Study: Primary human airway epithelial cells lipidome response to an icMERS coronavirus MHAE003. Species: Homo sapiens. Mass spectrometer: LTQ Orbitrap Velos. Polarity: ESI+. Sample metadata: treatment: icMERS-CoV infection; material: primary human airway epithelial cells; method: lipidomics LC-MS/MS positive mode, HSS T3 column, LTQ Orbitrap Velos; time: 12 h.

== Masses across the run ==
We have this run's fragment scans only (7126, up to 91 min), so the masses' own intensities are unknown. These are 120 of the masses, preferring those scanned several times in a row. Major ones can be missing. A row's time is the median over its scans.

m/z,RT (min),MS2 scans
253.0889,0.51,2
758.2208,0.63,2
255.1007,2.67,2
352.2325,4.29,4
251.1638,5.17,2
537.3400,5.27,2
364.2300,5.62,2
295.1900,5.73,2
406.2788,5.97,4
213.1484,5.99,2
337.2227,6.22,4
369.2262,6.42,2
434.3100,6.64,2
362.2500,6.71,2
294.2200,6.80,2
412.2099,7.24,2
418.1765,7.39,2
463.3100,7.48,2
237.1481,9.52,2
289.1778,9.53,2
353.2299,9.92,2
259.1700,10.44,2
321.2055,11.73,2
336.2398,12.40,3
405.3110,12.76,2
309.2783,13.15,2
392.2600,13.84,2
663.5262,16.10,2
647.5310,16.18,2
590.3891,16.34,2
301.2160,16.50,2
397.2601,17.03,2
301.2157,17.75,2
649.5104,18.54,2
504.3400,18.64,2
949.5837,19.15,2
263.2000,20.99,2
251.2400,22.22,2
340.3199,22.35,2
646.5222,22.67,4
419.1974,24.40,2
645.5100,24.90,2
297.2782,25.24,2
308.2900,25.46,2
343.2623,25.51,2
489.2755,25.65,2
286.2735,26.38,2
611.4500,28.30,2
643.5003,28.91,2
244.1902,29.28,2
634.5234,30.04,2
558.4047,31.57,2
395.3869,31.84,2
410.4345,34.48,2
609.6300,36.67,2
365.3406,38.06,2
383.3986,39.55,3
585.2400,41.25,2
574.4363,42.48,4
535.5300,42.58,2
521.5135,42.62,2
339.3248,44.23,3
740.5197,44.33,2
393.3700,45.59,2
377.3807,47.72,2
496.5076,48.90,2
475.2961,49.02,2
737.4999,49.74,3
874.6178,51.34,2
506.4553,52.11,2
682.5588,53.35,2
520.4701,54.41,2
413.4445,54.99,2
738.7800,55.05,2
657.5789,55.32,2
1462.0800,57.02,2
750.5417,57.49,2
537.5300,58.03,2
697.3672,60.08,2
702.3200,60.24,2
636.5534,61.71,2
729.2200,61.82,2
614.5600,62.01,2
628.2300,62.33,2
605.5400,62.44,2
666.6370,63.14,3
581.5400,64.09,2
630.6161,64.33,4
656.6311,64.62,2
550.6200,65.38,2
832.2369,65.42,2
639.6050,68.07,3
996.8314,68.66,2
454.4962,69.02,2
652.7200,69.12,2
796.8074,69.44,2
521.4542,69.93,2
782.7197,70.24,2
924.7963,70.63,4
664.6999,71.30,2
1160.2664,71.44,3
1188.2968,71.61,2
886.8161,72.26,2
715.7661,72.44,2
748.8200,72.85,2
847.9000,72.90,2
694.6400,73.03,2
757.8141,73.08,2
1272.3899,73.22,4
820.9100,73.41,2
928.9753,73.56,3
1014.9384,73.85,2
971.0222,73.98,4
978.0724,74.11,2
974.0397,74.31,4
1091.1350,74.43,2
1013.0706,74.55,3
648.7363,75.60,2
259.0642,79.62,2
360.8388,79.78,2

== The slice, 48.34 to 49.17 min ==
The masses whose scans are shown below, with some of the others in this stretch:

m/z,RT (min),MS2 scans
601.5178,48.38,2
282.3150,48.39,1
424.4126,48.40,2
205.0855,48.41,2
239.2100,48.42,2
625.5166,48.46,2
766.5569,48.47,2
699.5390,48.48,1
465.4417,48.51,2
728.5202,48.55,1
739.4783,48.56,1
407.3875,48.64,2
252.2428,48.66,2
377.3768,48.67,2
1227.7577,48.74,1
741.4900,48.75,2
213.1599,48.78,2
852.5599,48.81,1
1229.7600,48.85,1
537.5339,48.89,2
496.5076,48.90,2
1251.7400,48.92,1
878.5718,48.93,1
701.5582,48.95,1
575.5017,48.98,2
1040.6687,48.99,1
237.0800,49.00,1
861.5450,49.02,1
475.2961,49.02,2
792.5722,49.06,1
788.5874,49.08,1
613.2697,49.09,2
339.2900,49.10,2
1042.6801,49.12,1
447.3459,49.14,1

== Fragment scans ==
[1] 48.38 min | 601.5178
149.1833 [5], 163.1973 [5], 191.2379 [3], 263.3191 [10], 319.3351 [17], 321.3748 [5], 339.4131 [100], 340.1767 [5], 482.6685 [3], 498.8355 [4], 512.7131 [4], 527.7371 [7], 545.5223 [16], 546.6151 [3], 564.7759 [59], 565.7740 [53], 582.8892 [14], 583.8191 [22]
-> Tentative composition C39H69O4+. A better scan would help confirm this. Some main peaks are unassigned, so the spectrum may be mixed.

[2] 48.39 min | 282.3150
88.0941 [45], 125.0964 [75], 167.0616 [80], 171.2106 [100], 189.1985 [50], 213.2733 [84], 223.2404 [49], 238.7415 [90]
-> Tentative composition C19H40N+. Some main peaks are unassigned, so the spectrum may be mixed.

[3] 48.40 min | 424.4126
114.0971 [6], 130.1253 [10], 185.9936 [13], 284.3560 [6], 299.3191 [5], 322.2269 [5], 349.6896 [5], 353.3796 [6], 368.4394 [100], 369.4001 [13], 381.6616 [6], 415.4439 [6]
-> Tentative composition C27H54NO2+. A better scan would help confirm this. Some main peaks are unassigned, so the spectrum may be mixed.

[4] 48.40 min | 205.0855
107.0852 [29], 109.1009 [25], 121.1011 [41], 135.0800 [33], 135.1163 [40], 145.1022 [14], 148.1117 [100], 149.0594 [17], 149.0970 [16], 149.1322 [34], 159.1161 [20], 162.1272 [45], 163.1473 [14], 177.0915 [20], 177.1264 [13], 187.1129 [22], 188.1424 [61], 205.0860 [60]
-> Tentative composition C12H13O3+. The call may need more than this one scan.

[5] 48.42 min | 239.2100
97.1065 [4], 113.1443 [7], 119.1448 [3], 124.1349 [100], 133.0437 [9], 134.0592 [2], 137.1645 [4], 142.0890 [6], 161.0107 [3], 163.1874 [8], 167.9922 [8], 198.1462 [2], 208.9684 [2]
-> Ion formula C14H27N2O+; adduct and structure open. A better scan would help confirm this. Some main peaks are unassigned, so the spectrum may be mixed.

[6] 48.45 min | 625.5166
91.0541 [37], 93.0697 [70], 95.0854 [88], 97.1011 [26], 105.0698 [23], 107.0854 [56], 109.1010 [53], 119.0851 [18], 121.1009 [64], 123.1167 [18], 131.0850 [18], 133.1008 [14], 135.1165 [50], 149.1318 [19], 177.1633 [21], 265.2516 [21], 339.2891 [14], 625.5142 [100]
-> Ion formula C41H69O4+; adduct and structure open. Class: Glycerolipids.
Peak formulas, by exact mass:
  91.0541 = C7H7+
  93.0697 = C7H9+
  95.0854 = C7H11+
  97.1011 = C7H13+
  105.0698 = C8H9+
  107.0854 = C8H11+
  109.1010 = C8H13+
  119.0851 = C9H11+
  121.1009 = C9H13+
  123.1167 = C9H15+
  131.0850 = C10H11+
  133.1008 = C10H13+
  135.1165 = C10H15+
  149.1318 = C11H17+
  177.1633 = C13H21+
  265.2516 = C18H33O+
  339.2891 = C21H39O3+
  625.5142 = precursor

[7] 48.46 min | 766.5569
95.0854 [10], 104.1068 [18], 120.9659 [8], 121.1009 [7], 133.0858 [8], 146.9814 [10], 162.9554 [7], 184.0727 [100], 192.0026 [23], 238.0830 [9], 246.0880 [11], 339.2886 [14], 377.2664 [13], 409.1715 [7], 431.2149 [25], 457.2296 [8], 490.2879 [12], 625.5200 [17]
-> Tentative composition C40H81NO10P+. Class: Glycerophospholipids.
Peak formulas, by exact mass:
  95.0854 = C7H11+
  104.1068 = C5H14NO+
  121.1009 = C9H13+
  184.0727 = C5H15NO4P+
  238.0830 = C8H17NO5P+
  246.0880 = C10H17NO4P+
  339.2886 = C21H39O3+
  377.2664 = C23H37O4+

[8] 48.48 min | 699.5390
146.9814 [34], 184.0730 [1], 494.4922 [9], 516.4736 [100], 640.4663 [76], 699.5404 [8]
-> Likely formula C37H77N2O6P ([M+Na]+, ion C37H77N2NaO6P+).
Peak formulas, by exact mass:
  146.9814 = C2H5NaO4P+
  494.4922 = C32H64NO2+
  640.4663 = C34H68NNaO6P+ loss of C3H9N
  699.5404 = precursor

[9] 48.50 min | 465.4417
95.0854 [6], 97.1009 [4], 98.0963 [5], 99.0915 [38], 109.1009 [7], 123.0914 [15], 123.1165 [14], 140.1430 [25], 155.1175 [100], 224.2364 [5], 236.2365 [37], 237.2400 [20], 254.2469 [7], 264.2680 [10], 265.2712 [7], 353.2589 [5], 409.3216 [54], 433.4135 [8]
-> Fragments with one fitting formula: 140.1430 C9H18N+, 123.1165 C9H15+, 123.0914 C7H11N2+, 109.1009 C8H13+, 99.0915 C5H11N2+, 98.0963 C6H12N+, 95.0854 C7H11+.

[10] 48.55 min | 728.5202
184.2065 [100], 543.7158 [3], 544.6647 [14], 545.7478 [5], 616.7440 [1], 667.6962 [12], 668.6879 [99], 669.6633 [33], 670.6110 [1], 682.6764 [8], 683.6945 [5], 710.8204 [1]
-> A weak lead: PC 32:3, C40H74NO8P, [M+H]+. Some main peaks are unassigned, so the spectrum may be mixed.

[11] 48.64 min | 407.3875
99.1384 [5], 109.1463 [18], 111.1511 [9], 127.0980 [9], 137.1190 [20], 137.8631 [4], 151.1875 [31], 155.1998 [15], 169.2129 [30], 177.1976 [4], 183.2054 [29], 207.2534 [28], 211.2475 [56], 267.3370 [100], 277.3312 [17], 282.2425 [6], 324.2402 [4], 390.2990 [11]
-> Ion formula C27H51O2+; adduct and structure open. A better scan would help confirm this. Some main peaks are unassigned, so the spectrum may be mixed.

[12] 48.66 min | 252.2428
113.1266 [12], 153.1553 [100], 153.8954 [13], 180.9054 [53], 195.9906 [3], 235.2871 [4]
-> Ion formula C15H30N3+; adduct and structure open. A better scan would help confirm this. Some main peaks are unassigned, so the spectrum may be mixed.

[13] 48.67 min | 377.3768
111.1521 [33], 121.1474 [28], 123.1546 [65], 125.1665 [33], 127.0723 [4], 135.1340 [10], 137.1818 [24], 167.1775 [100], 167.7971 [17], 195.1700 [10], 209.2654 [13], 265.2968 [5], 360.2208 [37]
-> Tentative composition C26H49O+. A better scan would help confirm this. Some main peaks are unassigned, so the spectrum may be mixed.

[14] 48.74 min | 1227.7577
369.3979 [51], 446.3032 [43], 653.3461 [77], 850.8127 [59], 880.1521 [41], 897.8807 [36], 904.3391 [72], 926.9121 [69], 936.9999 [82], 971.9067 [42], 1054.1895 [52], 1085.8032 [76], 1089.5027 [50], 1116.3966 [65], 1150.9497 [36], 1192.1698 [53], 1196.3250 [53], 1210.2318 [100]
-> Tentative composition C60H111N2O23+. Another ion of the same compound would help confirm this. Some main peaks are unassigned, so the spectrum may be mixed.

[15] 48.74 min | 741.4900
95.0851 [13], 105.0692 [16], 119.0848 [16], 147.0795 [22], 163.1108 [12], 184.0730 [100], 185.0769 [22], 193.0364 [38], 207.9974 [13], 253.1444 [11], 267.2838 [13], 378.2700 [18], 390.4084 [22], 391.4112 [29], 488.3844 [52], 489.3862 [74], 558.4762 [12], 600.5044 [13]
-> Fragments with one fitting formula: 119.0848 C9H11+, 105.0692 C8H9+, 95.0851 C7H11+.

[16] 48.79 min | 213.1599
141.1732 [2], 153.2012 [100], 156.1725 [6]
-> Ion formula C11H21N2O2+; adduct and structure open. A better scan would help confirm this. Some main peaks are unassigned, so the spectrum may be mixed.

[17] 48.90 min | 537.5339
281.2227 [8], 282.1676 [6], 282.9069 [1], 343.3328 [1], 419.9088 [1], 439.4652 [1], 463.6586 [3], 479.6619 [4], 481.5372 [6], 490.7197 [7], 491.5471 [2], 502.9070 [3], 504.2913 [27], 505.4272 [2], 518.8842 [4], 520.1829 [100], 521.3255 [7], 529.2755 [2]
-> Tentative composition C34H69N2O2+. A better scan would help confirm this.

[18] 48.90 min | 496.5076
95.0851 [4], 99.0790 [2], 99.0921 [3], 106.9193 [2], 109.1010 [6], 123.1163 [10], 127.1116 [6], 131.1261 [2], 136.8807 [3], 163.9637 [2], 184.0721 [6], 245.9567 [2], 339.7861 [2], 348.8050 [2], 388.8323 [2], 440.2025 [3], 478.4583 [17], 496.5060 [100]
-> Fragments with one fitting formula: 123.1163 C9H15+, 109.1010 C8H13+, 99.0921 C5H11N2+, 95.0851 C7H11+.

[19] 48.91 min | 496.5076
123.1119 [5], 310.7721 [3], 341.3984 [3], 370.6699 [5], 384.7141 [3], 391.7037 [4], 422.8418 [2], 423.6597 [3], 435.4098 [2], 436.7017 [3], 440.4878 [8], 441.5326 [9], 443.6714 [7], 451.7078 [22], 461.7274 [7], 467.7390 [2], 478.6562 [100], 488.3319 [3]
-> Tentative composition C32H66NO2+. A better scan would help confirm this.

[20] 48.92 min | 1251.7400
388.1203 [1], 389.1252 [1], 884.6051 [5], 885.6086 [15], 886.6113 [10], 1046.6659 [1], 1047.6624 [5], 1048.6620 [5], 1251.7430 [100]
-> Tentative composition C60H110N2NaO23+. The selected precursor is its M+2 isotope peak.

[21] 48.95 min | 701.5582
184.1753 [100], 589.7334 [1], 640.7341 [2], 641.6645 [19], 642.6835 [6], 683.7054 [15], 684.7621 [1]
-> Tentative composition C39H78N2O6P+. A better scan would help confirm this. Some main peaks are unassigned, so the spectrum may be mixed.

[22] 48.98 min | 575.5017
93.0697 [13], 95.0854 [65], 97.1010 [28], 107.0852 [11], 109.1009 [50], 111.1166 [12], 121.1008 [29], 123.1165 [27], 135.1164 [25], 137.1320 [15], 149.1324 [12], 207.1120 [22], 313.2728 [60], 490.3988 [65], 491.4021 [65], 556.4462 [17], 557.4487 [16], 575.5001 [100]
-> Likely formula C37H68O5 ([M+H-H2O]+, ion C37H67O4+). Class: Glycerolipids.
Peak formulas, by exact mass:
  93.0697 = C7H9+
  95.0854 = C7H11+
  97.1010 = C7H13+
  107.0852 = C8H11+
  109.1009 = C8H13+
  111.1166 = C8H15+
  121.1008 = C9H13+
  123.1165 = C9H15+
  135.1164 = C10H15+
  137.1320 = C10H17+
  149.1324 = C11H17+
  313.2728 = C19H37O3+
  490.3988 = C31H54O4+•
  575.5001 = precursor

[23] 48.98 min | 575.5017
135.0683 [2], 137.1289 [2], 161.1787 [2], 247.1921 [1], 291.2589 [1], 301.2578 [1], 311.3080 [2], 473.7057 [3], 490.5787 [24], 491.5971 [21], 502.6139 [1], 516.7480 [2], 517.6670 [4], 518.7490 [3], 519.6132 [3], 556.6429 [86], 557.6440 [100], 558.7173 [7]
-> Ion formula C37H67O4+; adduct and structure open. A better scan would help confirm this. Some main peaks are unassigned, so the spectrum may be mixed.

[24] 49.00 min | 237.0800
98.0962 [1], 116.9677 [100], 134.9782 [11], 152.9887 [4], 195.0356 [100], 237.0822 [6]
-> Reads as inorganic or metal-containing ion.

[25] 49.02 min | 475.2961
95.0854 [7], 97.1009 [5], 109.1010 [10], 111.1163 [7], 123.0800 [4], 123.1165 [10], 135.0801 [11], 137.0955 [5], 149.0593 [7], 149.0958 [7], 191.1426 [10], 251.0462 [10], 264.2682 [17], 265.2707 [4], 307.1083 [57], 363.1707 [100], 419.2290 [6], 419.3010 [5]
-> Tentative composition C28H44O4P+.
Peak formulas, by exact mass:
  95.0854 = C7H11+
  97.1009 = C7H13+
  109.1010 = C8H13+
  111.1163 = C8H15+
  123.0800 = C8H11O+
  123.1165 = C9H15+
  135.0801 = C9H11O+
  137.0955 = C9H13O+
  149.0958 = C10H13O+
  191.1426 = C13H19O+
  251.0462 = C12H12O4P+
  307.1083 = C16H20O4P+
  363.1707 = C20H28O4P+
Chance of each structure for C28H43O4P [M+H]+:
  CC(C)(C)CC(C)(C)c1ccc(OP(=O)(O)Oc2ccc(C(C)(C)CC(C)(C)C)cc2)cc1, p=0.21
  bis(2,4-ditert-butylphenyl) hydrogen phosphate, CC(C)(C)c1ccc(OP(=O)(O)Oc2ccc(C(C)(C)C)cc2C(C)(C)C)c(C(C)(C)C)c1, p=0.16
  CC(C)(C)CC(C)(C)c1ccccc1OP(=O)(O)Oc1ccccc1C(C)(C)CC(C)(C)C, p=0.03
  not listed, p=0.60

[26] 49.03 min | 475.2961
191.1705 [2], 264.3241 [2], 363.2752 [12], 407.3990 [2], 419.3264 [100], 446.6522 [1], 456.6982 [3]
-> Tentative composition C28H44O4P+. A better scan would help confirm this. Some main peaks are unassigned, so the spectrum may be mixed.

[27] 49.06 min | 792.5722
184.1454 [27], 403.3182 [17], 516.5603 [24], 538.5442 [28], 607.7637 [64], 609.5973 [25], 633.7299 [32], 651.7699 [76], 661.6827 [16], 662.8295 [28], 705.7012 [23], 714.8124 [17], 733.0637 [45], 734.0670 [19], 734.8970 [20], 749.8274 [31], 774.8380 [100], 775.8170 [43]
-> Tentative composition C42H83NO10P+. Some main peaks are unassigned, so the spectrum may be mixed.

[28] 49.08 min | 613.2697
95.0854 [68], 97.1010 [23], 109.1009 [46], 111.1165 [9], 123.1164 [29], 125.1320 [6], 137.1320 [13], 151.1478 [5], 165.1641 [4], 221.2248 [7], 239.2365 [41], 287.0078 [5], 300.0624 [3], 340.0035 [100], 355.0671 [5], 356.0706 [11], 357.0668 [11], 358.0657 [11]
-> Fragments with one fitting formula: 137.1320 C10H17+, 125.1320 C9H17+, 123.1164 C9H15+, 111.1165 C8H15+, 109.1009 C8H13+, 97.1010 C7H13+, 95.0854 C7H11+.

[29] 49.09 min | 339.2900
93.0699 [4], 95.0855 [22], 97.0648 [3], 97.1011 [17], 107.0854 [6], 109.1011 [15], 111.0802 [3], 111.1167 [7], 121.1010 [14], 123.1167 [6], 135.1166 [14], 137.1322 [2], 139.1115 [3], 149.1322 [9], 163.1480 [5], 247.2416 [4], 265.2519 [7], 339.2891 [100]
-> Likely formula C21H40O4 ([M+H-H2O]+, ion C21H39O3+).
Peak formulas, by exact mass:
  93.0699 = C7H9+
  95.0855 = C7H11+
  97.0648 = C6H9O+
  97.1011 = C7H13+
  107.0854 = C8H11+
  109.1011 = C8H13+
  111.0802 = C7H11O+
  111.1167 = C8H15+
  121.1010 = C9H13+
  123.1167 = C9H15+
  135.1166 = C10H15+
  137.1322 = C10H17+
  139.1115 = C9H15O+
  149.1322 = C11H17+
  163.1480 = C12H19+
  247.2416 = C18H31+ loss of C3H8O3
  265.2519 = C18H33O+ loss of C3H6O2
  339.2891 = precursor

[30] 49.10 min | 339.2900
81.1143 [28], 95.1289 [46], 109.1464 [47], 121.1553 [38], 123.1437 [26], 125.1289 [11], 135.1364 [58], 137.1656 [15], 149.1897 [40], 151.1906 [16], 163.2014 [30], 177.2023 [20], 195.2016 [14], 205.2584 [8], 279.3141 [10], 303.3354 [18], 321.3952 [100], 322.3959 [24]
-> Ion formula C21H39O3+; adduct and structure open. A better scan would help confirm this. Some main peaks are unassigned, so the spectrum may be mixed.

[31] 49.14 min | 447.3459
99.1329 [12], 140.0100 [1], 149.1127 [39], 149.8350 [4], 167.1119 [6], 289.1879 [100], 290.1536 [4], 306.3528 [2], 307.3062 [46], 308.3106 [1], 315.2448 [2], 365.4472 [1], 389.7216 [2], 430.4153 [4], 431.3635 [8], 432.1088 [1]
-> Tentative composition C28H47O4+. A better scan would help confirm this. Some main peaks are unassigned, so the spectrum may be mixed.

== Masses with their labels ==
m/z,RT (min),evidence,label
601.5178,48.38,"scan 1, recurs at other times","tentatively C39H69O4+ (the spectrum may be mixed) (perhaps background, or a peak's tail)"
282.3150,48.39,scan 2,tentatively C19H40N+ (the spectrum may be mixed)
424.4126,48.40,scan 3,tentatively C27H54NO2+ (the spectrum may be mixed)
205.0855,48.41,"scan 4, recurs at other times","tentatively C12H13O3+ (perhaps background, or a peak's tail)"
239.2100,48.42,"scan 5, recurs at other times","probably C14H27N2O+ (the spectrum may be mixed) (perhaps background, or a peak's tail)"
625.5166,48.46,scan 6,C41H69O4+
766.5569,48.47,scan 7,tentatively C40H81NO10P+
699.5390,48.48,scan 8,probably C37H77N2O6P [M+Na]+
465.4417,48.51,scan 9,no label
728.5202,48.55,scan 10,"tentatively PC 32:3, C40H74NO8P [M+H]+ (the spectrum may be mixed)"
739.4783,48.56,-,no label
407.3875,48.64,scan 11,probably C27H51O2+ (the spectrum may be mixed)
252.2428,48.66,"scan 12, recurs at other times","probably C15H30N3+ (the spectrum may be mixed) (perhaps background, or a peak's tail)"
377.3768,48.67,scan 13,tentatively C26H49O+ (the spectrum may be mixed)
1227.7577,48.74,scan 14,tentatively C60H111N2O23+ (the spectrum may be mixed)
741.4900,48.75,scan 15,no label
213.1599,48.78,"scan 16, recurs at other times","probably C11H21N2O2+ (the spectrum may be mixed) (perhaps background, or a peak's tail)"
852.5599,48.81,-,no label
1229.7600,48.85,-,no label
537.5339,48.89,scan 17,tentatively C34H69N2O2+
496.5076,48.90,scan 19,tentatively C32H66NO2+
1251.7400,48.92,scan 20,perhaps an isotope peak of C60H110N2NaO23+
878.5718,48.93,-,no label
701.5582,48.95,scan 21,tentatively C39H78N2O6P+ (the spectrum may be mixed)
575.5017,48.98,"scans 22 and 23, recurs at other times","probably C37H68O5 [M+H-H2O]+ (perhaps background, or a peak's tail)"
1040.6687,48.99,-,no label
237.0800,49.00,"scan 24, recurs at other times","probably an inorganic or metal-containing ion (perhaps background, or a peak's tail)"
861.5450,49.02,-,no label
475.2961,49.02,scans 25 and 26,tentatively C28H44O4P+
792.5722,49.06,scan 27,tentatively C42H83NO10P+ (the spectrum may be mixed)
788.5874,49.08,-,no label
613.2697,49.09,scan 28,no label
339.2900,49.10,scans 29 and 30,probably C21H40O4 [M+H-H2O]+
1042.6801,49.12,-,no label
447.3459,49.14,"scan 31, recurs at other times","tentatively C28H47O4+ (the spectrum may be mixed) (perhaps background, or a peak's tail)"